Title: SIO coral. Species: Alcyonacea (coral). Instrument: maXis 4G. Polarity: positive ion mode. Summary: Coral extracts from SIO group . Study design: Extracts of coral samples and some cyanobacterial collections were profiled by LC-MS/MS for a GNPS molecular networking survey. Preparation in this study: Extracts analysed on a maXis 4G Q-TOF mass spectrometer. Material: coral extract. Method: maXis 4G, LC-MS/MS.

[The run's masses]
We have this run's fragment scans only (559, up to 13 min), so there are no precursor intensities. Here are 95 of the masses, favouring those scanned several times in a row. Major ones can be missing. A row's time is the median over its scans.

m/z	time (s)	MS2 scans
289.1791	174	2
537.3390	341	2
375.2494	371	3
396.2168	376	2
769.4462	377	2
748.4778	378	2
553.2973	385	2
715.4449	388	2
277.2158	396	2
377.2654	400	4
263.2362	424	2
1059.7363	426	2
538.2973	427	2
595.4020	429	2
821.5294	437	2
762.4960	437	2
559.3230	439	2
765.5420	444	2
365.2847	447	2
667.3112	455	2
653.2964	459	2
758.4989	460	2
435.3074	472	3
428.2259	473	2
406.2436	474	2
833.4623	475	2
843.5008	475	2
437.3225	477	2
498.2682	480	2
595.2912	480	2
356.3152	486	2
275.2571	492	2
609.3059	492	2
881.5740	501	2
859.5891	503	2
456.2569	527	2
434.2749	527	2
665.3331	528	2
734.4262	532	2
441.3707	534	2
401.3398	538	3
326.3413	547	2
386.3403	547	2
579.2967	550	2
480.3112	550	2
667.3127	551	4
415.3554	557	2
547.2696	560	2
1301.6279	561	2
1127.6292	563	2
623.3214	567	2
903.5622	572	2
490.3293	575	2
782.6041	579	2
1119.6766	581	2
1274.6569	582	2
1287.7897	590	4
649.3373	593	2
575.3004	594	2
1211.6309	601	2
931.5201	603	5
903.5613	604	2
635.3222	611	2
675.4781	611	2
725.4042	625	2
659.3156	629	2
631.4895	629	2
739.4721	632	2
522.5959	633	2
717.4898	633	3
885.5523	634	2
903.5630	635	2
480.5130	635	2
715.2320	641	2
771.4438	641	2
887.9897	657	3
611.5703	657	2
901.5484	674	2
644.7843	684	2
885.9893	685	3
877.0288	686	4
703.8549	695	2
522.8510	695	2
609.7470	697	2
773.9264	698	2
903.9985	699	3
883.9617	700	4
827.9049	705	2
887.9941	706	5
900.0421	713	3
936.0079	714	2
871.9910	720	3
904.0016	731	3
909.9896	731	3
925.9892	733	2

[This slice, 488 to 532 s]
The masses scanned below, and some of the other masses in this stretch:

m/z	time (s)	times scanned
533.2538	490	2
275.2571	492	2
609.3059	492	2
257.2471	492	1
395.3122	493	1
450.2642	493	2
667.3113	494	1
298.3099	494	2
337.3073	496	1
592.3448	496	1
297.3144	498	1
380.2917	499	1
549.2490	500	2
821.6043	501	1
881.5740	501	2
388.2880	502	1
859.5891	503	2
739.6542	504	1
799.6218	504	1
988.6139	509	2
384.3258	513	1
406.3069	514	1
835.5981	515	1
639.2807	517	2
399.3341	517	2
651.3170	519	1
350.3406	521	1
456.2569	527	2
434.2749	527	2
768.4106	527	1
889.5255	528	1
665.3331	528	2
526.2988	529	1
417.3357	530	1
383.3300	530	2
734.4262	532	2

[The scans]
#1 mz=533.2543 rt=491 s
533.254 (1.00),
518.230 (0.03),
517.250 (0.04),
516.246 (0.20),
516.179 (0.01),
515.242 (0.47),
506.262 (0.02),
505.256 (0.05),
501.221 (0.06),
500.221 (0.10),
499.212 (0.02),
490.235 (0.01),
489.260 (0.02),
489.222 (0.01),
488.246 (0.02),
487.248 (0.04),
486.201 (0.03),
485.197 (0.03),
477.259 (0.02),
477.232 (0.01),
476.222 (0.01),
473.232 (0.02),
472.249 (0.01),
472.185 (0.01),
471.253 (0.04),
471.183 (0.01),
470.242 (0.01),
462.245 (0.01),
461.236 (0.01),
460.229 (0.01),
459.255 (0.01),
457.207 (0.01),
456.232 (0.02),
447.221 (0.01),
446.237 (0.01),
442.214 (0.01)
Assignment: Ion formula probably C33H33N4O3+.
Assigned peaks:
  471.253 = C32H31N4+ (CH2O3 lost)
  487.248 = C32H31N4O+ (CH2O2 lost)
  500.221 = C32H28N4O2+•
  505.256 = C32H33N4O2+ (CO lost)
  515.242 = C33H31N4O2+ (H2O lost)
  533.254 = C33H33N4O3+ (precursor)

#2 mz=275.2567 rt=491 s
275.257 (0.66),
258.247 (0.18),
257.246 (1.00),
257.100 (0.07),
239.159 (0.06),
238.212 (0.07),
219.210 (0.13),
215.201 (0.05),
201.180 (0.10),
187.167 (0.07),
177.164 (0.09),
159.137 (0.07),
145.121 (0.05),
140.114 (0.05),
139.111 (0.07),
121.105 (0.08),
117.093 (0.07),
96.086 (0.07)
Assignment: Ion formula probably C16H35O3+. This ion alone may not settle the call.
Assigned peaks:
  139.111 = C9H15O+
  145.121 = C8H17O2+ (C8H18O lost)
  159.137 = C9H19O2+ (C7H16O lost)
  177.164 = C13H21+
  257.246 = C16H33O2+ (H2O lost)
  275.257 = C16H35O3+ (precursor)

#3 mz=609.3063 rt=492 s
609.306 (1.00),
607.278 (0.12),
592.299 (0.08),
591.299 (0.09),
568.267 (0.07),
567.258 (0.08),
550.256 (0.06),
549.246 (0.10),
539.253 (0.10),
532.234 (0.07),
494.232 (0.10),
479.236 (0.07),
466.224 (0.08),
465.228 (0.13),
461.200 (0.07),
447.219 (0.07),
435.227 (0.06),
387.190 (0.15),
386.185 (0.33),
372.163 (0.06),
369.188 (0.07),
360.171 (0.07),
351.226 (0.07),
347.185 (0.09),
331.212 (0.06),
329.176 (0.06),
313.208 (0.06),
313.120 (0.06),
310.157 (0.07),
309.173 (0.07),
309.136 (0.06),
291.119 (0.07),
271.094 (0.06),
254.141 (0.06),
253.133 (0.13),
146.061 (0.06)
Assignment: Precursor loses C3H6 to 567.258. Formula candidates: C36H41N4O5+ 0.10.

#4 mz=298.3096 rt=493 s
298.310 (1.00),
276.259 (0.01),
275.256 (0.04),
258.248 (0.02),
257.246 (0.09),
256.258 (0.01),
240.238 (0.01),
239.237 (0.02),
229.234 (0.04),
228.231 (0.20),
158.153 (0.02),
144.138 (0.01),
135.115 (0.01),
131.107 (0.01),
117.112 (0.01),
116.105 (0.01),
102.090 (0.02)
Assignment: [M+H]+ of C19H39NO; probably amylamine-C14:0, CCCCCCCCCCCCCC(=O)NCCCCC or a near isomer.
Structure candidates for C19H39NO [M+H]+, most likely first:
  amylamine-C14:0, CCCCCCCCCCCCCC(=O)NCCCCC (0.04)
  CCCCCCCCCCCCCC(=O)NCC(C)CC (in silico) (0.03)
  3-methylbutan-1-amine tetradecanoyl chloride, CCCCCCCCCCCCCC(=O)NCCC(C)C (0.03)
  none of these (0.90)
Assigned peaks:
  102.090 = C5H12NO+ (C14H28 lost)
  144.138 = C8H18NO+ (C11H22 lost)
  158.153 = C9H20NO+ (C10H20 lost)
  228.231 = C14H30NO+ (C5H10 lost)
  239.237 = C16H31O+ (C3H9N lost)
  298.310 = C19H40NO+ (precursor)

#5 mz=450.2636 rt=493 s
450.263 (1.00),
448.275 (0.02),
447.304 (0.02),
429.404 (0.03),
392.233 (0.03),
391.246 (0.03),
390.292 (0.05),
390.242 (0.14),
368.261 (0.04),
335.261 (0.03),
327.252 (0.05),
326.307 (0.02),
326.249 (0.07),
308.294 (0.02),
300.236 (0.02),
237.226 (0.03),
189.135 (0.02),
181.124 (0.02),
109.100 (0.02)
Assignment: Precursor loses C2H4O2 to 390.242. Small ions: 109.100 C8H13+.

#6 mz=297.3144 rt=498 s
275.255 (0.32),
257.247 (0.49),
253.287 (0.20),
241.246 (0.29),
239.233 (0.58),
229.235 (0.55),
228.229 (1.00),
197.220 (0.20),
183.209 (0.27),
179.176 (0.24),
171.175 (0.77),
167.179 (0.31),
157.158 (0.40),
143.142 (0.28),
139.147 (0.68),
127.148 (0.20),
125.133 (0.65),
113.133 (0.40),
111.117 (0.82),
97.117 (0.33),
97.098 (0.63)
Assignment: Likely formula C20H40O ([M+H]+, ion C20H41O+).

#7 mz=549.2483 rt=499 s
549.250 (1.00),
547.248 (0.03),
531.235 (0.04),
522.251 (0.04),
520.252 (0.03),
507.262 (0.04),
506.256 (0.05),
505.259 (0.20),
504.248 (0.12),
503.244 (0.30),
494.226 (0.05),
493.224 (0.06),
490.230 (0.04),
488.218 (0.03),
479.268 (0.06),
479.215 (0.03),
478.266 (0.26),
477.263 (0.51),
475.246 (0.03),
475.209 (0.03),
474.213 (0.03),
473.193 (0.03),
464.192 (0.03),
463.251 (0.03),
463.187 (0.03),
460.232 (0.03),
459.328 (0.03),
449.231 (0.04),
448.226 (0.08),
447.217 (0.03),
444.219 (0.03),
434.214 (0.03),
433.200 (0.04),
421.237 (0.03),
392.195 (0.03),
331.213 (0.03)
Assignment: Likely formula C33H32N4O4 ([M+H]+, ion C33H33N4O4+). Class: Tetrapyrroles and derivatives.
Structure candidates for C33H32N4O4 [M+H]+, most likely first:
  C=Cc1c(C)c2cc3nc4c5c6nc(cc7[nH]c(cc1[nH]2)c(C)c7CC)C(C)=C6C(=O)OC5(O)C(=O)CCC4C3C (0.10)
  C=CC1=C(C)c2cc3[nH]c(c4c5[nH]c(cc6nc(cc1n2)C(C)=C6CC)c(C)c5C(=O)OC4=O)C(CCC=O)C3C (in silico) (0.09)
  none of these (0.81)
Assigned peaks:
  392.195 = C23H26N3O3+ (C10H7NO lost)
  433.200 = C28H25N4O+ (C5H8O3 lost)
  447.217 = C29H27N4O+ (C4H6O3 lost)
  448.226 = C31H30NO2+ (C2H3N3O2 lost)
  475.209 = C30H27N4O2+ (C3H6O2 lost)
  477.263 = C31H33N4O+ (C2O3 lost)
  493.224 = C30H29N4O3+ (C3H4O lost)
  503.244 = C32H31N4O2+ (CH2O2 lost)
  505.259 = C32H33N4O2+ (CO2 lost)
  531.235 = C33H31N4O3+ (H2O lost)

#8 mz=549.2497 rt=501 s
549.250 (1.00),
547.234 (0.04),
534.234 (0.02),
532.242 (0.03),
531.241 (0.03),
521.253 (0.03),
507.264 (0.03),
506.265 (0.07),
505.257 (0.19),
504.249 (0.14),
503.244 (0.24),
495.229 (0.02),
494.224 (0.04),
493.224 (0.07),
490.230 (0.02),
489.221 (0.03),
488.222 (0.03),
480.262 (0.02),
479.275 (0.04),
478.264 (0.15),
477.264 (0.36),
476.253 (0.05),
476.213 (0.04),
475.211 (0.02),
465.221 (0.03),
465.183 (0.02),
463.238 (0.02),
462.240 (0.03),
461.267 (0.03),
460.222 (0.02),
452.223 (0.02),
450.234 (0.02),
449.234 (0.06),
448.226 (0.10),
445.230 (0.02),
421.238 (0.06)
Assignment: Likely formula C33H32N4O4 ([M+H]+, ion C33H33N4O4+).
Structure candidates for C33H32N4O4 [M+H]+, most likely first:
  C=Cc1c(C)c2cc3nc4c5c6nc(cc7[nH]c(cc1[nH]2)c(C)c7CC)C(C)=C6C(=O)OC5(O)C(=O)CCC4C3C (0.10)
  C=CC1=C(C)c2cc3[nH]c(c4c5[nH]c(cc6nc(cc1n2)C(C)=C6CC)c(C)c5C(=O)OC4=O)C(CCC=O)C3C (in silico) (0.09)
  none of these (0.81)
Assigned peaks:
  448.226 = C31H30NO2+ (C2H3N3O2 lost)
  452.223 = C30H30NO3+ (C3H3N3O lost)
  460.222 = C27H30N3O4+ (C6H3N lost)
  461.267 = C31H33N4+ (C2O4 lost)
  462.240 = C32H32NO2+ (CHN3O2 lost)
  463.238 = C31H31N2O2+ (C2H2N2O2 lost)
  475.211 = C30H27N4O2+ (C3H6O2 lost)
  477.264 = C31H33N4O+ (C2O3 lost)
  493.224 = C30H29N4O3+ (C3H4O lost)
  503.244 = C32H31N4O2+ (CH2O2 lost)
  504.249 = C32H32N4O2+•
  505.257 = C32H33N4O2+ (CO2 lost)
  521.253 = C32H33N4O3+ (CO lost)
  549.250 = C33H33N4O4+ (precursor)

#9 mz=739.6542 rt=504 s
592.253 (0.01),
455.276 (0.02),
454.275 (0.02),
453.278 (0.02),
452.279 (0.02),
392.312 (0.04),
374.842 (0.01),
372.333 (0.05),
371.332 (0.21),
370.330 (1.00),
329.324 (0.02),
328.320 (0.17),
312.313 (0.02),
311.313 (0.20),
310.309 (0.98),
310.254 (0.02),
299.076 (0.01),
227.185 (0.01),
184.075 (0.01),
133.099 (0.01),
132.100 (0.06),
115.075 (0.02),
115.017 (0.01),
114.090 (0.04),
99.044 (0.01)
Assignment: Ion formula probably C44H87N2O6+.
Assigned peaks:
  114.090 = C6H12NO+
  310.309 = C20H40NO+
  328.320 = C20H42NO2+
  370.330 = C22H44NO3+

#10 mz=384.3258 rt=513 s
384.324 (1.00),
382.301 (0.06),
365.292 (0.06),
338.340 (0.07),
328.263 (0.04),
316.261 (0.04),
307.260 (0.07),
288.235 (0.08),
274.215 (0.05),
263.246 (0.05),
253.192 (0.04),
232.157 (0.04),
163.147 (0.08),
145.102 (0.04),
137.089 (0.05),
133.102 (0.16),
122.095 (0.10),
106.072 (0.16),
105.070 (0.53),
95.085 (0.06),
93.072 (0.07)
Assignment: Likely the lipid FA 18:2 amide of phenethylamine (C26H41NO, [M+H]+).
Assigned peaks:
  95.085 = C7H11+
  105.070 = C8H9+
  122.095 = C8H12N+
  133.102 = C10H13+
  274.215 = C18H28NO+ (C8H14 lost)
  316.261 = C21H34NO+ (C5H8 lost)
  328.263 = C22H34NO+ (C4H8 lost)
  384.324 = C26H42NO+ (precursor)

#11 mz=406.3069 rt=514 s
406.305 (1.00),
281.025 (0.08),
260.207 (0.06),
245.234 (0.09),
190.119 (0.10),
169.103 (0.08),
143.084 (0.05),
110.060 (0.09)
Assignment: Comes out with scan 10, and the two masses fit one molecule, C26H41NO, as [M+H]+ there and [M+Na]+ here. The ion is then C26H41NNaO+.

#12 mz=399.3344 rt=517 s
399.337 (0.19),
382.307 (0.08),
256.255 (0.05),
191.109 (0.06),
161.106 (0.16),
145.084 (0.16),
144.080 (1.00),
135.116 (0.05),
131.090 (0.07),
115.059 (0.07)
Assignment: Formula candidates: C26H43N2O+ 0.62; C21H43N4O3+ 0.35. If right, neutral C26H42N2O, [M+H]+. Under C26H43N2O+: fragment formulas: 161.106 C10H13N2+, 144.080 C10H10N+, 135.116 C10H15+. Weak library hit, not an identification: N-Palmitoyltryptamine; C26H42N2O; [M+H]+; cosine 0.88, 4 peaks.

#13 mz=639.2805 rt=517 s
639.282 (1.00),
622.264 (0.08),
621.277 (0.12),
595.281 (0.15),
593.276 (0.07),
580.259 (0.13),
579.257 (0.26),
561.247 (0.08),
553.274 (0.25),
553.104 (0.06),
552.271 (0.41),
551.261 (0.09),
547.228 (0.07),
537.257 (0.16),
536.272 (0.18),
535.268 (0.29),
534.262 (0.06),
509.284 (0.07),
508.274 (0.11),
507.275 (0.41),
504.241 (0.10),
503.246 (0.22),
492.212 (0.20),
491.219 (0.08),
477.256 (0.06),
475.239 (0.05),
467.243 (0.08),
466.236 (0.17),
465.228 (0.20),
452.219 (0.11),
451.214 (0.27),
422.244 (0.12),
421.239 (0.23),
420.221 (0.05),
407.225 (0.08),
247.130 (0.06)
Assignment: Ion formula probably C36H39N4O7+. Class: Tetrapyrroles and derivatives.
Assigned peaks:
  247.130 = C13H17N3O2+•
  407.225 = C29H29NO+•
  421.239 = C28H29N4+
  422.244 = C25H32N3O3+
  466.236 = C31H32NO3+ (C5H7N3O4 lost)
  492.212 = C27H30N3O6+ (C9H9NO lost)
  503.246 = C34H33NO3+•
  504.241 = C33H32N2O3+•
  534.262 = C35H36NO4+ (CH3N3O3 lost)
  547.228 = C30H33N3O7+•
  561.247 = C34H33N4O4+ (C2H6O3 lost)
  579.257 = C34H35N4O5+ (C2H4O2 lost)
  593.276 = C35H37N4O5+ (CH2O2 lost)
  639.282 = C36H39N4O7+ (precursor)

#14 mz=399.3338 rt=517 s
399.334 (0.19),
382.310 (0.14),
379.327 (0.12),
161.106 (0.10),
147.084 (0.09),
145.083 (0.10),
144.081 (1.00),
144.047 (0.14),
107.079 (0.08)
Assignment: [M+H]+ of C26H42N2O; a weak lead is N-Palmitoyltryptamine, CCCCCCCCCCCCCCCC(=O)NCCc1c[nH]c2ccccc12 or something close to it.
Assigned peaks:
  144.081 = C10H10N+
  161.106 = C10H13N2+
  382.310 = C26H40NO+ (NH3 lost)
  399.334 = C26H43N2O+ (precursor)

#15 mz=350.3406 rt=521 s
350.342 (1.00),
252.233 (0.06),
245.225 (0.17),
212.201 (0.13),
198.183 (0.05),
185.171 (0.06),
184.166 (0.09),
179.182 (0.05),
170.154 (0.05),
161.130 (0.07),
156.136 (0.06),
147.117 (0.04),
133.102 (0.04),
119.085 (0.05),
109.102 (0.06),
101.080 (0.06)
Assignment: The ion is C23H44NO+.

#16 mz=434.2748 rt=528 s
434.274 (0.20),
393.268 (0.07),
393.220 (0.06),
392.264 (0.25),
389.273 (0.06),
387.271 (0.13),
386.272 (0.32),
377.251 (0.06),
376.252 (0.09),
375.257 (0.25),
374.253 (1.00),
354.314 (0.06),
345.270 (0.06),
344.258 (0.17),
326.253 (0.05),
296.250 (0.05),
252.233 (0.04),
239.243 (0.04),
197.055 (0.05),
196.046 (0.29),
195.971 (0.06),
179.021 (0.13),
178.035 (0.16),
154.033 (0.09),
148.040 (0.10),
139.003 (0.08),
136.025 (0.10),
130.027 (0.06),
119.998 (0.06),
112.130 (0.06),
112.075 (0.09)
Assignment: Precursor loses C2H2O to 392.264, CH4S to 386.272, C2H4O2 to 374.253.

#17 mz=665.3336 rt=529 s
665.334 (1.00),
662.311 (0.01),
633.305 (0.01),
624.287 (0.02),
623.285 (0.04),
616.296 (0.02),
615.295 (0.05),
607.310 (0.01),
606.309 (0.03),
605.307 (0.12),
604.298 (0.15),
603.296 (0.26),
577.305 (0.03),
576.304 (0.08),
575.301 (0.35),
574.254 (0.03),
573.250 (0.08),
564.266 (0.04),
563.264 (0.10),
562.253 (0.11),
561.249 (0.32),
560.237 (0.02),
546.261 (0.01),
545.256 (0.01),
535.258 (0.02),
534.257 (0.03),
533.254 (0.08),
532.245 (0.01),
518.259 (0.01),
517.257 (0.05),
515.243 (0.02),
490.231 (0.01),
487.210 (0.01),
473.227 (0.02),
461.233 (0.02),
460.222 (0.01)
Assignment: Likely formula C39H44N4O6 ([M+H]+, ion C39H45N4O6+).
Assigned peaks:
  473.227 = C37H29+
  561.249 = C34H33N4O4+ (C5H12O2 lost)
  563.264 = C34H35N4O4+ (C5H10O2 lost)
  573.250 = C37H35NO5+•
  575.301 = C36H39N4O3+ (C3H6O3 lost)
  603.296 = C37H39N4O4+ (C2H6O2 lost)
  605.307 = C37H41N4O4+ (C2H4O2 lost)
  615.295 = C38H39N4O4+
  623.285 = C36H39N4O6+ (C3H6 lost)
  665.334 = C39H45N4O6+ (precursor)

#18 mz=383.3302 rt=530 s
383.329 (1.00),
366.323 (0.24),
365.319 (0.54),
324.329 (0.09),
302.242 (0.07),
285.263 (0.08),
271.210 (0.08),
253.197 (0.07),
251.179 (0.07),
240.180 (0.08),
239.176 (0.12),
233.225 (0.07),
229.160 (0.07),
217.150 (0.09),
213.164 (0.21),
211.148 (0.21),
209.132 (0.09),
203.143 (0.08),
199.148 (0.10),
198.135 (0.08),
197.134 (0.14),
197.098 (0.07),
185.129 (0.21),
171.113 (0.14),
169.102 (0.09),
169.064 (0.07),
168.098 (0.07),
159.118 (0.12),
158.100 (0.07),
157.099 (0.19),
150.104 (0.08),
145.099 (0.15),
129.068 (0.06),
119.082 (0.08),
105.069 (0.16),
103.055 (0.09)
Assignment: The ion is C27H43O+.

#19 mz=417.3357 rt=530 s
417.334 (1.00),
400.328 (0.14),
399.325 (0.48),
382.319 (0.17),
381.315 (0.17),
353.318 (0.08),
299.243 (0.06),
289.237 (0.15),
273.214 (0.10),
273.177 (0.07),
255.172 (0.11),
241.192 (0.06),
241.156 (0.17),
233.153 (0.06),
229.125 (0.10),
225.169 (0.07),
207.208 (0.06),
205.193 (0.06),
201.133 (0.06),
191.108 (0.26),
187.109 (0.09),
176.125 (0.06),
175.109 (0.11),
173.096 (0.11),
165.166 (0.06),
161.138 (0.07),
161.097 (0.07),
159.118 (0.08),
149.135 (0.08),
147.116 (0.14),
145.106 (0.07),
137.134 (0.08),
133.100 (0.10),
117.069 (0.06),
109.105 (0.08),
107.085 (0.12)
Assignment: The ion is C27H45O3+.

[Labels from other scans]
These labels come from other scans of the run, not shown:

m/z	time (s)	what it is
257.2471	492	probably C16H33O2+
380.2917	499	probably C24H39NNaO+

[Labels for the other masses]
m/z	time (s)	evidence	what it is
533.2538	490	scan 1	tentatively C33H33N4O3+
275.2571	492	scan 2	tentatively C16H35O3+
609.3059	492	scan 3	unknown
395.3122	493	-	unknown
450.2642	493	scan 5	unknown
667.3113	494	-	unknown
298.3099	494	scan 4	likely amylamine-C14:0 or an isomer, C19H39NO [M+H]+
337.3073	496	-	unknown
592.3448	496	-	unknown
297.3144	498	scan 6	probably C20H40O [M+H]+
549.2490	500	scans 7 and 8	probably C33H32N4O4 [M+H]+
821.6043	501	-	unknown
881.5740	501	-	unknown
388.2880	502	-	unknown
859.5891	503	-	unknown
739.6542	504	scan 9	tentatively C44H87N2O6+
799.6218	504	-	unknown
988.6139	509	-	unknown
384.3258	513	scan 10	likely FA 18:2 amide of phenethylamine, C26H41NO [M+H]+
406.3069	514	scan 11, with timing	probably [M+Na]+ of the molecule that gives 384.3258 (likely FA 18:2 amide of phenethylamine)
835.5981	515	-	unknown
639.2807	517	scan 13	tentatively C36H39N4O7+
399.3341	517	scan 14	tentatively N-Palmitoyltryptamine or an isomer, C26H42N2O [M+H]+
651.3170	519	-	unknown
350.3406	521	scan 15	probably C23H44NO+
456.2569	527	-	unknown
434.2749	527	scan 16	unknown
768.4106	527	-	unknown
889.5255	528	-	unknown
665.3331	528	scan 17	probably C39H44N4O6 [M+H]+
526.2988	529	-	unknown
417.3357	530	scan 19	probably C27H45O3+
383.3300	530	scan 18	probably C27H43O+
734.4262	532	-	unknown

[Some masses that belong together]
- At 513 s, 2 masses probably come from one molecule, likely FA 18:2 amide of phenethylamine (C26H41NO): 384.3258 [M+H]+ and 406.3069 [M+Na]+.